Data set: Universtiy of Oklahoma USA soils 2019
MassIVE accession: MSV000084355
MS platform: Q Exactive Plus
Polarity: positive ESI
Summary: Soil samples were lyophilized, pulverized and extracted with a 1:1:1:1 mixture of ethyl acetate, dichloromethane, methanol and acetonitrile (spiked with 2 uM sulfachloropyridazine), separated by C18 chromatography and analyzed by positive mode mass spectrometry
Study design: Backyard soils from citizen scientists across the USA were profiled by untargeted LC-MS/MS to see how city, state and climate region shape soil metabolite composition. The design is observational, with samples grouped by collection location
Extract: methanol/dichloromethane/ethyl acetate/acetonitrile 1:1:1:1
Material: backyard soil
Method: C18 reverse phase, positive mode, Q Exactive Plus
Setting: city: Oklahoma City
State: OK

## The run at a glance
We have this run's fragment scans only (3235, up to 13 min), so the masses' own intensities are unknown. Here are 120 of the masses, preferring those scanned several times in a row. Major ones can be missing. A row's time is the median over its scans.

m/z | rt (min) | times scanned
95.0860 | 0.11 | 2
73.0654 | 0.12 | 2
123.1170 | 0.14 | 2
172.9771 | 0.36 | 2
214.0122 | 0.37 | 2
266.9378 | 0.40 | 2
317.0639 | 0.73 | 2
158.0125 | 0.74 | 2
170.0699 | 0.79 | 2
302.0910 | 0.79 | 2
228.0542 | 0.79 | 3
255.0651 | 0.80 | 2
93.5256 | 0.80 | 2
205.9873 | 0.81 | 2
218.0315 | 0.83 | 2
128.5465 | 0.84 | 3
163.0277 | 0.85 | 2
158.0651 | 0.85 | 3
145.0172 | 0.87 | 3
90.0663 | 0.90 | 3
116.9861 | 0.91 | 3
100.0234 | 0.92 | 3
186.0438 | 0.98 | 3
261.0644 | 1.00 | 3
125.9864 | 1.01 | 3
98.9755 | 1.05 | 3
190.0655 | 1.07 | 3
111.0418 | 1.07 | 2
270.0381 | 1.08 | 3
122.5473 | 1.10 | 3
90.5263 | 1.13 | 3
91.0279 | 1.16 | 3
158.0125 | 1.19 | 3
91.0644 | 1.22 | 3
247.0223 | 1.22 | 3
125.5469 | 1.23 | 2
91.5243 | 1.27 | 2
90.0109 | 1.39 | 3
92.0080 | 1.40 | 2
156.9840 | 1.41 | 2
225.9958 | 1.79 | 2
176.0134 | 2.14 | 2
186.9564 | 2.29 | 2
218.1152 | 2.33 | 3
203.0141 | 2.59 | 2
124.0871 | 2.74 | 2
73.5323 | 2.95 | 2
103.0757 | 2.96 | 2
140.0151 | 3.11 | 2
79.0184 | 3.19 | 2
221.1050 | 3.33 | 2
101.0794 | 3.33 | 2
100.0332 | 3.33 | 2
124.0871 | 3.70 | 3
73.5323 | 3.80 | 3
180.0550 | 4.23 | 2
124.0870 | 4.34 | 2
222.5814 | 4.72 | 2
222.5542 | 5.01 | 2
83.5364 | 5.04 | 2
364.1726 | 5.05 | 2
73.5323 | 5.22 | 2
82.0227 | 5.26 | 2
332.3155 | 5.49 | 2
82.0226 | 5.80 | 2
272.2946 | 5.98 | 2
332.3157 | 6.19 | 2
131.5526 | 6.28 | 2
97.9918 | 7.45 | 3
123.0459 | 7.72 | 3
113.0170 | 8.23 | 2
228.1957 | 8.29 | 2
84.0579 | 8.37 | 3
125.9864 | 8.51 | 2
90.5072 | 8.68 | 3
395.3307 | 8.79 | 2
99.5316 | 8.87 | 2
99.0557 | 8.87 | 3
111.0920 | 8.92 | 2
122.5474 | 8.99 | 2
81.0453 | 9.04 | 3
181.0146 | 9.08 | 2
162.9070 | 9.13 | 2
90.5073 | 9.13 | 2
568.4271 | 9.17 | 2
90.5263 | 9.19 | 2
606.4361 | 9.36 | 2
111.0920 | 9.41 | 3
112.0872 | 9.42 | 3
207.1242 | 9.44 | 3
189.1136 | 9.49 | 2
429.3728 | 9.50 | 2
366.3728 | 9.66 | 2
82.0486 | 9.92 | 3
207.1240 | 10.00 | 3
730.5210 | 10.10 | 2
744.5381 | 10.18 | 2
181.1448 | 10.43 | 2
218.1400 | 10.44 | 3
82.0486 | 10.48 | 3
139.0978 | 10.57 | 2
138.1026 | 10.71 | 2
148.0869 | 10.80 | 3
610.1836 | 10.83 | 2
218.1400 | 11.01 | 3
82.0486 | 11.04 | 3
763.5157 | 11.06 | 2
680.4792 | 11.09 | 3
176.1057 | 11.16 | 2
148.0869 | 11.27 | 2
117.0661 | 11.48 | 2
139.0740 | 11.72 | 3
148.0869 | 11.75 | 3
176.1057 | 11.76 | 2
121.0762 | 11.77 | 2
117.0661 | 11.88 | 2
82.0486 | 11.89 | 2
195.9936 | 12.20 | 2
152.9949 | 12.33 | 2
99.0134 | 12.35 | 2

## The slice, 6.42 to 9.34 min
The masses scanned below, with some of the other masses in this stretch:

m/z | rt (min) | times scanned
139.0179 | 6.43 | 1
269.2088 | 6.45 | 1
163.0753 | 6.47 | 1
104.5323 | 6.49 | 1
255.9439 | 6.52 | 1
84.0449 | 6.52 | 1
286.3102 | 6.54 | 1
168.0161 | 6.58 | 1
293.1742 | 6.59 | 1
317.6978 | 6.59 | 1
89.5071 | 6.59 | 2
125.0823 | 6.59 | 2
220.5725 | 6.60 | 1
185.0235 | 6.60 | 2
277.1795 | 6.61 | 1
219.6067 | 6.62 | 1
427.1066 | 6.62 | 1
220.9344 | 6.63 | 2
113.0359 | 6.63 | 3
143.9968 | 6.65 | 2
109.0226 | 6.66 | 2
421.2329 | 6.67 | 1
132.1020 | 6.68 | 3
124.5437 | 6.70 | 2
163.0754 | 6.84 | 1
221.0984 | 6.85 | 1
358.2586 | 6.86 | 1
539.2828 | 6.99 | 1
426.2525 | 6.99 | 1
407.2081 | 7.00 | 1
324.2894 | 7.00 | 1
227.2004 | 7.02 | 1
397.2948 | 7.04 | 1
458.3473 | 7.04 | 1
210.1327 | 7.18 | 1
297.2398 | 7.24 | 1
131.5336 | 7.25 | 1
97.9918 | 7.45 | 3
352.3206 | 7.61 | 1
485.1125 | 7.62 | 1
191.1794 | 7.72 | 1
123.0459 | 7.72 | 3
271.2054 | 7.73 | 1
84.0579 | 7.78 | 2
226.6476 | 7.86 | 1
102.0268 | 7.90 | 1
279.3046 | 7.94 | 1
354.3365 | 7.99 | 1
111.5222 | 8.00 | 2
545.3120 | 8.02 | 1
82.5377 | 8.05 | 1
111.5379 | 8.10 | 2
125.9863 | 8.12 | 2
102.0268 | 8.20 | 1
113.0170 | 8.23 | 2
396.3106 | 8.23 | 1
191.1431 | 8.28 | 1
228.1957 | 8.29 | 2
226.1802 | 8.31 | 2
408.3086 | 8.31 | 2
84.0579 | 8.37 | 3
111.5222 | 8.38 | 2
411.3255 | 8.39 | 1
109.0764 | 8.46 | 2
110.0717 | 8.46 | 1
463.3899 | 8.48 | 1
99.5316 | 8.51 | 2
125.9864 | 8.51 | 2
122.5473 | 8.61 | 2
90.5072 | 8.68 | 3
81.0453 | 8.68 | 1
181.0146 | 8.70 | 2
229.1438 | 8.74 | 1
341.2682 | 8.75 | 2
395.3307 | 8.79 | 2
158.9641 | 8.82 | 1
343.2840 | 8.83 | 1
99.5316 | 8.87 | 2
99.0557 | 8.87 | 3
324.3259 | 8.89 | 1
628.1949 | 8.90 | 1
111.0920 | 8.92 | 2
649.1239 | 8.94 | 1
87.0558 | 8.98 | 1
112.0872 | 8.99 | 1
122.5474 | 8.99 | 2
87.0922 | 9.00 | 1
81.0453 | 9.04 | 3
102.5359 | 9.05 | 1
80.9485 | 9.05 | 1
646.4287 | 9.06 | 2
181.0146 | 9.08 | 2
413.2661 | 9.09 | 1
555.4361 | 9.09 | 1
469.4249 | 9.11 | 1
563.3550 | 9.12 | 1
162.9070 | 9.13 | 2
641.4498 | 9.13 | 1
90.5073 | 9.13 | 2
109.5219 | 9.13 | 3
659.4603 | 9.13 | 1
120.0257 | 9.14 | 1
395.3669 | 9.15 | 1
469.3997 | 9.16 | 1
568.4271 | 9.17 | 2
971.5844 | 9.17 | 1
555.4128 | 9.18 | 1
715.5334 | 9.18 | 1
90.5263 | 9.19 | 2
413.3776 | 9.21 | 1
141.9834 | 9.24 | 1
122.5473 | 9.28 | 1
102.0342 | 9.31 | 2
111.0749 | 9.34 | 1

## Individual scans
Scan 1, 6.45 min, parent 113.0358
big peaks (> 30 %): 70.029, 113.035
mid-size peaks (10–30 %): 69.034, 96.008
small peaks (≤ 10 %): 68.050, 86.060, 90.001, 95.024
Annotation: [M+H]+ of C4H4N2O2; best candidate, uncertain: Uracil, O=c1cc[nH]c(=O)[nH]1. Estimated probability 0.52.
Peaks:
70.029 C3H4NO+
95.024 C4H3N2O+
96.008 C4H2NO2+
113.035 C4H5N2O2+ precursor
Chance of each structure for C4H4N2O2 [M+H]+:
52% Uracil, O=c1cc[nH]c(=O)[nH]1
48% other

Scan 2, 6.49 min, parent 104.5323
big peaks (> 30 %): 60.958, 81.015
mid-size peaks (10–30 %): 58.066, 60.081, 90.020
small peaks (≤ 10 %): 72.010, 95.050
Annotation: No formula scored well. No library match.

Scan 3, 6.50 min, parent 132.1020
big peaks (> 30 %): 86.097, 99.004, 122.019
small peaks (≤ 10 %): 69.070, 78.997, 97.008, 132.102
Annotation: Likely formula C6H13NO2 ([M+H]+, ion C6H14NO2+). Some main peaks are unassigned, so the spectrum may be mixed.

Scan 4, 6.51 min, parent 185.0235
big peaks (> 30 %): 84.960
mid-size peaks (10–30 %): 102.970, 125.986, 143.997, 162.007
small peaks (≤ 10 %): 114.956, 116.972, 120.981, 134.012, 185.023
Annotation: Likely calcium adduct ion: CaC5H9N2O3+. Estimated probability 0.93.

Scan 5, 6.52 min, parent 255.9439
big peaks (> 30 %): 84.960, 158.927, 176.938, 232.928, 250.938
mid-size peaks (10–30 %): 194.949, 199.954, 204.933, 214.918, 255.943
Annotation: Likely inorganic or metal-containing ion. Estimated probability 0.80.

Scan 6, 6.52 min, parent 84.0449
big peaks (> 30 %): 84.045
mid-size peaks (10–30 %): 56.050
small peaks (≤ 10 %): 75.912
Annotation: The ion is C4H6NO+. A better scan would help confirm this. Estimated probability 0.96.
Peaks:
56.050 C3H6N+
84.045 C4H6NO+ precursor

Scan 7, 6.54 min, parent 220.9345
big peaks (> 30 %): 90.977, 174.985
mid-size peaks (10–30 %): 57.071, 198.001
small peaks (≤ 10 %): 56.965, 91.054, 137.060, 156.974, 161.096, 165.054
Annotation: Likely inorganic or metal-containing ion. Estimated probability 0.80.

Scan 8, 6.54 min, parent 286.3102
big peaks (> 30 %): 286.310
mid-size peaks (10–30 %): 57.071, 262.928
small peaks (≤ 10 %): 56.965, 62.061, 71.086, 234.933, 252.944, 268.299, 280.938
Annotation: Likely formula C18H39NO ([M+H]+, ion C18H40NO+). Estimated probability 0.80.
Peaks:
57.071 C4H9+
62.061 C2H8NO+
71.086 C5H11+
268.299 C18H38N+
286.310 C18H40NO+ precursor
Chance of each structure for C18H39NO [M+H]+:
7% 1-(pentadecylamino)propan-2-ol, CCCCCCCCCCCCCCCNCC(C)O
4% 2-[methyl(pentadecyl)amino]ethanol, CCCCCCCCCCCCCCCN(C)CCO
89% other

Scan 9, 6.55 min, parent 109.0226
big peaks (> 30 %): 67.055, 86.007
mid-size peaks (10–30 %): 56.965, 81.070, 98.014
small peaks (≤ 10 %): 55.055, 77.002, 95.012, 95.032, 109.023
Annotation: No formula scored well. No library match.

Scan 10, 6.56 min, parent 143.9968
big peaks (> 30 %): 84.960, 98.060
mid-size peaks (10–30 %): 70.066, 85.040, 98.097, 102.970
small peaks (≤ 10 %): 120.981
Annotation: No formula scored well. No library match.

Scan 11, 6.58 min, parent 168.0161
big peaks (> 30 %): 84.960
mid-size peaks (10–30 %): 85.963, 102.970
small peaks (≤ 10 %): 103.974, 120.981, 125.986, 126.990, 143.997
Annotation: Likely inorganic or metal-containing ion. Estimated probability 0.80.

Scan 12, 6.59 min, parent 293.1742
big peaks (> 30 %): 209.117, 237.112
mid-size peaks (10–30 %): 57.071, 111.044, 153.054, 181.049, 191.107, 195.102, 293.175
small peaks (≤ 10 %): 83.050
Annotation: Likely formula C17H24O4 ([M+H]+, ion C17H25O4+). Estimated probability 0.82.
Peaks:
57.071 C4H9+
83.050 C5H7O+
111.044 C6H7O2+
153.054 C8H9O3+
181.049 C9H9O4+
191.107 C12H15O2+
195.102 C11H15O3+
209.117 C12H17O3+
237.112 C13H17O4+
293.175 C17H25O4+ precursor

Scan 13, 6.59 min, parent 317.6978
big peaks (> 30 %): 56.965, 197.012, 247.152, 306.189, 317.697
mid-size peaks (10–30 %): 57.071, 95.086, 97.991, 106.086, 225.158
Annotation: Low-mass fragments fit 106.086 C4H12NO2+, 95.086 C7H11+, 57.071 C4H9+. No formula scored well. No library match.

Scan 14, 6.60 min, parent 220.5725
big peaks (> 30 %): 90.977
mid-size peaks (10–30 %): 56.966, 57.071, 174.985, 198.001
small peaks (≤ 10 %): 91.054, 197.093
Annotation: Likely inorganic or metal-containing ion. Estimated probability 0.80.

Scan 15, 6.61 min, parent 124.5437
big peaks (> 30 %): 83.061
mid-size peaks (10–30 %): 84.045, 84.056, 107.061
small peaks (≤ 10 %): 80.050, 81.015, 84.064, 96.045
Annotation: No formula scored well. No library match.

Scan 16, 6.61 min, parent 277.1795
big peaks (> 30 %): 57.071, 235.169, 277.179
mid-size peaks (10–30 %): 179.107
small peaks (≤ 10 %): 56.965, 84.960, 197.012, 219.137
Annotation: Tentatively (2,6-ditert-butyl-4-formylphenyl) acetate, CC(=O)Oc1c(C(C)(C)C)cc(C=O)cc1C(C)(C)C or a related isomer (C17H24O3, [M+H]+). Estimated probability 0.50.
Peaks:
57.071 C4H9+
179.107 C11H15O2+
235.169 C15H23O2+
277.179 C17H25O3+ precursor
Chance of each structure for C17H24O3 [M+H]+:
38% (2,6-ditert-butyl-4-formylphenyl) acetate, CC(=O)Oc1c(C(C)(C)C)cc(C=O)cc1C(C)(C)C
5% (2,4-ditert-butyl-6-formylphenyl) acetate, CC(=O)Oc1c(C=O)cc(C(C)(C)C)cc1C(C)(C)C
3% (3,6-ditert-butyl-2-formylphenyl) acetate, CC(=O)Oc1c(C(C)(C)C)ccc(C(C)(C)C)c1C=O
3% CC(=O)OC=C1C=C(C(C)(C)C)C(=O)C(C(C)(C)C)=C1
51% other

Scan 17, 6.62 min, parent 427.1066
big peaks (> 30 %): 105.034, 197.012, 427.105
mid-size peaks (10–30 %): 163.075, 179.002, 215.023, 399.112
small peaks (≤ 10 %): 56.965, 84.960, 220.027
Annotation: Mass differences fit CO to 399.112. Formula candidates: C19H23O9S+ 0.25. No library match.

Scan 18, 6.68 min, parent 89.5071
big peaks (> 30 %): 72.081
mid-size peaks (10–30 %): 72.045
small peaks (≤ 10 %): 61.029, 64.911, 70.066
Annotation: No formula scored well. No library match.

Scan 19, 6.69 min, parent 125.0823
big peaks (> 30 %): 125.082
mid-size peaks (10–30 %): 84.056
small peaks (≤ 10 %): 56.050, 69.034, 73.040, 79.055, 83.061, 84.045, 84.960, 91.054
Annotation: Low-mass fragments fit 84.045 C4H6NO+, 83.061 C4H7N2+, 79.055 C6H7+, 69.034 C4H5O+, 56.050 C3H6N+. No formula scored well. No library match.

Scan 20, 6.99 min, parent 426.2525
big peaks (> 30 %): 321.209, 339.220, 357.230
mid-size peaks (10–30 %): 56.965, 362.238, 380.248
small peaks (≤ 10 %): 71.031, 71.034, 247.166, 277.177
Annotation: Mass differences fit CH2O2 to 380.248, CH2O2 + H2O to 362.238. No formula scored well. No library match.

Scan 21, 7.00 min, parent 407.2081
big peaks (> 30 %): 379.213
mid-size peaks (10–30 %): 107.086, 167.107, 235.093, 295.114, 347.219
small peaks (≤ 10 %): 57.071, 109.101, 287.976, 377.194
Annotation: Mass differences fit CO to 379.213. Low-mass fragments fit 109.101 C8H13+, 107.086 C8H11+, 57.071 C4H9+. No formula scored well. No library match.

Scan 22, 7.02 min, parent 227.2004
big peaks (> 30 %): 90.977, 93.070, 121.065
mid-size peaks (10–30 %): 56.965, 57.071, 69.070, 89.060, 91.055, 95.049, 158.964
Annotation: The ion is C14H27O2+.

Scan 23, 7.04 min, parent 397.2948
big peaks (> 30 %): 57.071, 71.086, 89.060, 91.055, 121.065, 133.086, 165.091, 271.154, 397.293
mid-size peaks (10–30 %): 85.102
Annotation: Likely formula C23H40O5 ([M+H]+, ion C23H41O5+). Estimated probability 0.97.
Peaks:
57.071 C4H9+
71.086 C5H11+
85.102 C6H13+
91.055 C7H7+
121.065 C8H9O+
165.091 C10H13O2+
271.154 C14H23O5+
397.293 C23H41O5+ precursor
Chance of each structure for C23H40O5 [M+H]+:
8% CCCCCCC(C)(C)c1ccc(OCCOCCOCCOCCO)cc1
7% nonoxynol 4, CCCCCCCCCc1ccc(OCCOCCOCCOCCO)cc1
85% other

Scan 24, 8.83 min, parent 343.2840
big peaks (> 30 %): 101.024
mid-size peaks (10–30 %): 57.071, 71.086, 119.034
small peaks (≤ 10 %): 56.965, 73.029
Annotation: Likely formula C20H38O4 ([M+H]+, ion C20H39O4+). Estimated probability 0.97. Likely class: Fatty Acyls.
Peaks:
57.071 C4H9+
71.086 C5H11+
73.029 C3H5O2+
101.024 C4H5O3+
119.034 C4H7O4+
Chance of each structure for C20H38O4 [M+H]+:
7% bis(2-ethylhexyl) butanedioate, CCCCC(CC)COC(=O)CCC(=O)OCC(CC)CCCC
4% dioctyl butanedioate, CCCCCCCCOC(=O)CCC(=O)OCCCCCCCC
89% other

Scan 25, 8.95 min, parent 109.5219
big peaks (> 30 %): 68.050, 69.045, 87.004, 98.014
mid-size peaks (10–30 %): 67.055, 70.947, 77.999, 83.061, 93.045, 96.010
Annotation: No formula scored well. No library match.

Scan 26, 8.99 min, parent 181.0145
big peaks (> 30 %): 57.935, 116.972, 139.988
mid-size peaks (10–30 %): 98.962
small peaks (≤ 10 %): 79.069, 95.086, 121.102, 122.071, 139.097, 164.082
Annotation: Likely inorganic or metal-containing ion. Estimated probability 0.80.

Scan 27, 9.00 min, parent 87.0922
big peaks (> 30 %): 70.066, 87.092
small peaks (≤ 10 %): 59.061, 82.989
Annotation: Tentative composition C4H11N2+. Estimated probability 0.82.
Peaks:
59.061 C2H7N2+
70.066 C4H8N+
87.092 C4H11N2+ precursor
Chance of each structure for C4H10N2 [M+H]+:
24% 3-iminobutan-2-amine, CC(=N)C(C)N
7% 2-methylcyclopropane-1,1-diamine, CC1CC1(N)N
69% other

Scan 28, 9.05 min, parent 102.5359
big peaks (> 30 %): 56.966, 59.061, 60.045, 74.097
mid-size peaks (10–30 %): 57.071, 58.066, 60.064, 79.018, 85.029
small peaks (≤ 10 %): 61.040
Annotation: No formula scored well. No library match.

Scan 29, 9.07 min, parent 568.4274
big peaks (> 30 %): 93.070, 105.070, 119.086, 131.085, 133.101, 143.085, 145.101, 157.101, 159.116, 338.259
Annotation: Low-mass fragments fit 159.116 C12H15+, 157.101 C12H13+, 145.101 C11H13+, 143.085 C11H11+, 133.101 C10H13+, 131.085 C10H11+, 119.086 C9H11+, 105.070 C8H9+, 93.070 C7H9+. No formula scored well. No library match.

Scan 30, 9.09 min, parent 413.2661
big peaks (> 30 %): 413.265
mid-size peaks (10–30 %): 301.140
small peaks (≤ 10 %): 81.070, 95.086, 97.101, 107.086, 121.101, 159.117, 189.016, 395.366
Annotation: The ion is C24H38NaO4+.

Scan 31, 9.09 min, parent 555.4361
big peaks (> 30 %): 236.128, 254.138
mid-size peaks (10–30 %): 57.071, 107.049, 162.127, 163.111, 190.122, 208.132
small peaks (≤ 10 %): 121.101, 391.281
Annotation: Formula candidates: C31H59N2O6+ 0.54. Top candidate: [M+NH4]+ of C31H55NO6. If C31H59N2O6+: assigned product ions: 391.281 C19H39N2O6+, 254.138 C13H20NO4+, 236.128 C13H18NO3+, 190.122 C12H16NO+, 163.111 C11H15O+, 162.127 C11H16N+, 121.101 C9H13+, 107.049 C7H7O+, 57.071 C4H9+. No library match.

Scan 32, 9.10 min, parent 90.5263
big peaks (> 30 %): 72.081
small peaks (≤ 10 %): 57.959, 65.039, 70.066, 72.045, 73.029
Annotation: No formula scored well. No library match.

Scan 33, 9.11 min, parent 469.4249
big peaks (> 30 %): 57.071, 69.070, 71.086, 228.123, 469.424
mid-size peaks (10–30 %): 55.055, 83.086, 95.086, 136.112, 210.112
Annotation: Probably MG 26:1, C29H56O4, as [M+H]+. Estimated probability 0.72.
Peaks:
55.055 C4H7+
57.071 C4H9+
69.070 C5H9+
71.086 C5H11+
83.086 C6H11+
95.086 C7H11+
469.424 C29H57O4+ precursor

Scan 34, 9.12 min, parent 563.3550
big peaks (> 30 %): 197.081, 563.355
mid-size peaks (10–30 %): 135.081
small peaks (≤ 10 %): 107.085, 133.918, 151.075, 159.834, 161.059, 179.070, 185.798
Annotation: Low-mass fragments fit 135.081 C9H11O+, 107.085 C8H11+. Formula candidates: C30H52NaO8+ 0.20; C32H51O8+ 0.08. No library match.

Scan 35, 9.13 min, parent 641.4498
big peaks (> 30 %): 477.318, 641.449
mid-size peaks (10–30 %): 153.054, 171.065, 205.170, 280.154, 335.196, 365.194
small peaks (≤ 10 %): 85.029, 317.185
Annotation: Low-mass fragments fit 85.029 C4H5O2+. No formula scored well. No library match.

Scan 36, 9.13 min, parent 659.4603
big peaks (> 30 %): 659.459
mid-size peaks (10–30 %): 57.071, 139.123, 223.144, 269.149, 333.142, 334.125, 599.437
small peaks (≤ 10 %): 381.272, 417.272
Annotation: Tentative composition C36H64N2NaO7+. Estimated probability 0.59.
Peaks:
57.071 C4H9+
139.123 C8H15N2+
223.144 C12H19N2O2+
333.142 C15H22N2NaO5+
334.125 C15H21NNaO6+
381.272 C19H38N2NaO4+
417.272 C22H38N2NaO4+
659.459 C36H64N2NaO7+ precursor

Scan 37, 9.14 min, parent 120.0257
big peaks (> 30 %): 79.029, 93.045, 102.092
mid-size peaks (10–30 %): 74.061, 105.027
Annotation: No formula scored well. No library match.

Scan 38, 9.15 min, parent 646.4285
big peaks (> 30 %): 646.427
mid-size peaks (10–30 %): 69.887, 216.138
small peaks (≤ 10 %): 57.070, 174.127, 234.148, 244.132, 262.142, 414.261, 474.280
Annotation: Likely formula C35H61NO8 ([M+Na]+, ion C35H61NNaO8+). A better scan would help confirm this. Estimated probability 0.71.
Peaks:
57.070 C4H9+
174.127 C12H16N+
216.138 C14H18NO+
234.148 C14H20NO2+
244.132 C13H19NNaO2+
262.142 C13H21NNaO3+
414.261 C23H37NNaO4+
646.427 C35H61NNaO8+ precursor

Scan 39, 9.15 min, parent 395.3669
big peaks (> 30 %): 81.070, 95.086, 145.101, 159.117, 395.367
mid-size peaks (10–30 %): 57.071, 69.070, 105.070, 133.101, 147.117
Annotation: Likely formula C29H50O2 ([M+H-2H2O]+, ion C29H47+). Estimated probability 0.86.
Peaks:
57.071 C4H9+
69.070 C5H9+
81.070 C6H9+
95.086 C7H11+
105.070 C8H9+
133.101 C10H13+
145.101 C11H13+
147.117 C11H15+
159.117 C12H15+
395.367 C29H47+ precursor

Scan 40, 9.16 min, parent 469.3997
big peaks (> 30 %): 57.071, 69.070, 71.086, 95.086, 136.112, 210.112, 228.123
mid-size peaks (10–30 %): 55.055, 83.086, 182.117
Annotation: Tentative composition C27H53N2O4+. Estimated probability 0.56.
Peaks:
55.055 C4H7+
57.071 C4H9+
69.070 C5H9+
71.086 C5H11+
83.086 C6H11+
95.086 C7H11+
136.112 C9H14N+
182.117 C10H16NO2+
210.112 C11H16NO3+
228.123 C11H18NO4+

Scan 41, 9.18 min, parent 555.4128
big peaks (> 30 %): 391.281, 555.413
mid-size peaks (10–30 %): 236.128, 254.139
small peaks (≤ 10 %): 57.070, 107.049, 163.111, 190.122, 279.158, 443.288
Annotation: Low-mass fragments fit 57.070 C4H9+. Formula candidates: C27H60N2O7P+ 0.09. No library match.

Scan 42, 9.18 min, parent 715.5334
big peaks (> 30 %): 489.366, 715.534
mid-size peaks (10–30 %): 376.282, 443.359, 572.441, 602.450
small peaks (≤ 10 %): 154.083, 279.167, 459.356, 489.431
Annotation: Tentative composition C39H72N4NaO6+. Estimated probability 0.69.
Peaks:
154.083 C3H12N3O4+
602.450 C33H61N3NaO5+
715.534 C39H72N4NaO6+ precursor

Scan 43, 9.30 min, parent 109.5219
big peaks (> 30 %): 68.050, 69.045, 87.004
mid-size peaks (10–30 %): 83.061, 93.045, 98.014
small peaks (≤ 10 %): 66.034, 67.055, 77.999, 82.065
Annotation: No formula scored well. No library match.

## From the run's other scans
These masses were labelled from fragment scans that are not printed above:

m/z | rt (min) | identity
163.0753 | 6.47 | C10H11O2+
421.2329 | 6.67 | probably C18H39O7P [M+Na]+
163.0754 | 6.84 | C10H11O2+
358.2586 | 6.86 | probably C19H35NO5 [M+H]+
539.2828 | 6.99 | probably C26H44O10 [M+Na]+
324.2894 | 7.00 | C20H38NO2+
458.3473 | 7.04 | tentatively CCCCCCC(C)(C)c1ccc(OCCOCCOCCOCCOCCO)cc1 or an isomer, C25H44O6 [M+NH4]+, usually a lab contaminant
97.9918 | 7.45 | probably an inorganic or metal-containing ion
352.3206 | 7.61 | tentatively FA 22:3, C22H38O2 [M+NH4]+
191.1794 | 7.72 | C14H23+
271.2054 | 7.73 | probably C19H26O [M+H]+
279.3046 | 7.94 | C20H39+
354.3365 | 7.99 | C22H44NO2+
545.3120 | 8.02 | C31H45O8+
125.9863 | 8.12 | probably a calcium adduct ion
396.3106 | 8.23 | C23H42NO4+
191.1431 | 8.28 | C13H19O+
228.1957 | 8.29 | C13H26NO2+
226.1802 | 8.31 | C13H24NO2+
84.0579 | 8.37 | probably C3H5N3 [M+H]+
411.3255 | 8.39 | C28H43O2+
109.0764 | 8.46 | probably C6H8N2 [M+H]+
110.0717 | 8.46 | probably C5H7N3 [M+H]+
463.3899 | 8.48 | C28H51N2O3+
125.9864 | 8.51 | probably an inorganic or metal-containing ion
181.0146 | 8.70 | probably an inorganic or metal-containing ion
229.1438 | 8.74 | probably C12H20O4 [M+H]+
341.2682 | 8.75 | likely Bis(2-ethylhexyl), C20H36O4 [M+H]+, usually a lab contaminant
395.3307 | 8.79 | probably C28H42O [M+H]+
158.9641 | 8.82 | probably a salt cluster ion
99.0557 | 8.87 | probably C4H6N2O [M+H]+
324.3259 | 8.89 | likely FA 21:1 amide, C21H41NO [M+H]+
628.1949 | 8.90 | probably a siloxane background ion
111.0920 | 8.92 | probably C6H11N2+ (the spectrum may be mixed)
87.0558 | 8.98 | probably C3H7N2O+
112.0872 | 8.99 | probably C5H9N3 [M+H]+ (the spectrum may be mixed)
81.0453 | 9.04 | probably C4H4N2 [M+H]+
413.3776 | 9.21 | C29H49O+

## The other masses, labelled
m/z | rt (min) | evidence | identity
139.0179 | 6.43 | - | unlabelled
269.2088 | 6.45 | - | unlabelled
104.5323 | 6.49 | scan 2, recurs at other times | unlabelled (perhaps background, or a peak's tail)
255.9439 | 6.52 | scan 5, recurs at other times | probably an inorganic or metal-containing ion (perhaps background, or a peak's tail)
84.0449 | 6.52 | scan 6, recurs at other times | probably C4H6NO+ (perhaps background, or a peak's tail)
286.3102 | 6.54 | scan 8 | probably C18H39NO [M+H]+
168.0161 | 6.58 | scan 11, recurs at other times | probably an inorganic or metal-containing ion (perhaps background, or a peak's tail)
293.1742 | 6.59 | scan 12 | probably C17H24O4 [M+H]+
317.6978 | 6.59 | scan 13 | unlabelled
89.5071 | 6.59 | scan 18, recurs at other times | unlabelled (perhaps background, or a peak's tail)
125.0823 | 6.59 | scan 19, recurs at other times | unlabelled (perhaps background, or a peak's tail)
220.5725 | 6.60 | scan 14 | probably an inorganic or metal-containing ion
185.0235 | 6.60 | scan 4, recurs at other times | probably a calcium adduct ion (perhaps background, or a peak's tail)
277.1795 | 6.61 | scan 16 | tentatively (2,6-ditert-butyl-4-formylphenyl) acetate or an isomer, C17H24O3 [M+H]+, usually a lab contaminant
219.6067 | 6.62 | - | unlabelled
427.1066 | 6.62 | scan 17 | unlabelled
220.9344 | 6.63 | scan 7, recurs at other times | probably an inorganic or metal-containing ion (perhaps background, or a peak's tail)
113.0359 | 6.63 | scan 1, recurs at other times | tentatively Uracil, C4H4N2O2 [M+H]+ (perhaps background, or a peak's tail)
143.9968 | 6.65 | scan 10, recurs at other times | unlabelled (perhaps background, or a peak's tail)
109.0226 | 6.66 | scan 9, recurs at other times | unlabelled (perhaps background, or a peak's tail)
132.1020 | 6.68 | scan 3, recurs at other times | probably C6H13NO2 [M+H]+ (the spectrum may be mixed) (perhaps background, or a peak's tail)
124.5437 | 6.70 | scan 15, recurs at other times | unlabelled (perhaps background, or a peak's tail)
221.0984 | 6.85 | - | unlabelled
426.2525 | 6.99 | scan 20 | unlabelled
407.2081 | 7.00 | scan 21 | unlabelled
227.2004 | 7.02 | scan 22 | probably C14H27O2+
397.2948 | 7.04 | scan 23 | probably C23H40O5 [M+H]+
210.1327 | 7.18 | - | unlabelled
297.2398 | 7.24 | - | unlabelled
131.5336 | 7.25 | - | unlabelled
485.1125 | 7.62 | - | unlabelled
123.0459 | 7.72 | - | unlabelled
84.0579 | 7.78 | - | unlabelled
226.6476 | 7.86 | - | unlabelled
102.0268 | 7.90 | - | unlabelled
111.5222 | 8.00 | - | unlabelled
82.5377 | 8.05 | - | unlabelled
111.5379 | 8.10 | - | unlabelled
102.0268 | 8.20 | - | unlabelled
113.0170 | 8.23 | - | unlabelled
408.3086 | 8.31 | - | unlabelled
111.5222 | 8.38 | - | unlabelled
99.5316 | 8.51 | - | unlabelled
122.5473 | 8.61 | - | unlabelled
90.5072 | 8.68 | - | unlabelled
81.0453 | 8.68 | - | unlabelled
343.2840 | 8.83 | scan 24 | probably C20H38O4 [M+H]+
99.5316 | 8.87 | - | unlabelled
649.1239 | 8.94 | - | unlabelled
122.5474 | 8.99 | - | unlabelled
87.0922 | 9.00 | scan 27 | tentatively C4H11N2+
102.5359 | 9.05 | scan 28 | unlabelled
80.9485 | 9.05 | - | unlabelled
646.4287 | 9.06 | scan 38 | probably C35H61NO8 [M+Na]+
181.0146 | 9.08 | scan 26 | probably an inorganic or metal-containing ion
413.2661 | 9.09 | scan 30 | probably C24H38NaO4+
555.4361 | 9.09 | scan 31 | unlabelled
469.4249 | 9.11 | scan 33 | likely MG 26:1, C29H56O4 [M+H]+
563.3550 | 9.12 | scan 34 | unlabelled
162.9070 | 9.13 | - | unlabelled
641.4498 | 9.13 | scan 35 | unlabelled
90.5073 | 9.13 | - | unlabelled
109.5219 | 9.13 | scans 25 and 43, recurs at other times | unlabelled (perhaps background, or a peak's tail)
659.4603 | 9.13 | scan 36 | tentatively C36H64N2NaO7+
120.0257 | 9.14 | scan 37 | unlabelled
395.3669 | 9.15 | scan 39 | probably C29H50O2 [M+H-2H2O]+
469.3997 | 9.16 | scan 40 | tentatively C27H53N2O4+
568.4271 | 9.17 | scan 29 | unlabelled
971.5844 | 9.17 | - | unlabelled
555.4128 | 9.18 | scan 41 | unlabelled
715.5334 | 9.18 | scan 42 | tentatively C39H72N4NaO6+
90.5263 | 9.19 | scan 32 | unlabelled
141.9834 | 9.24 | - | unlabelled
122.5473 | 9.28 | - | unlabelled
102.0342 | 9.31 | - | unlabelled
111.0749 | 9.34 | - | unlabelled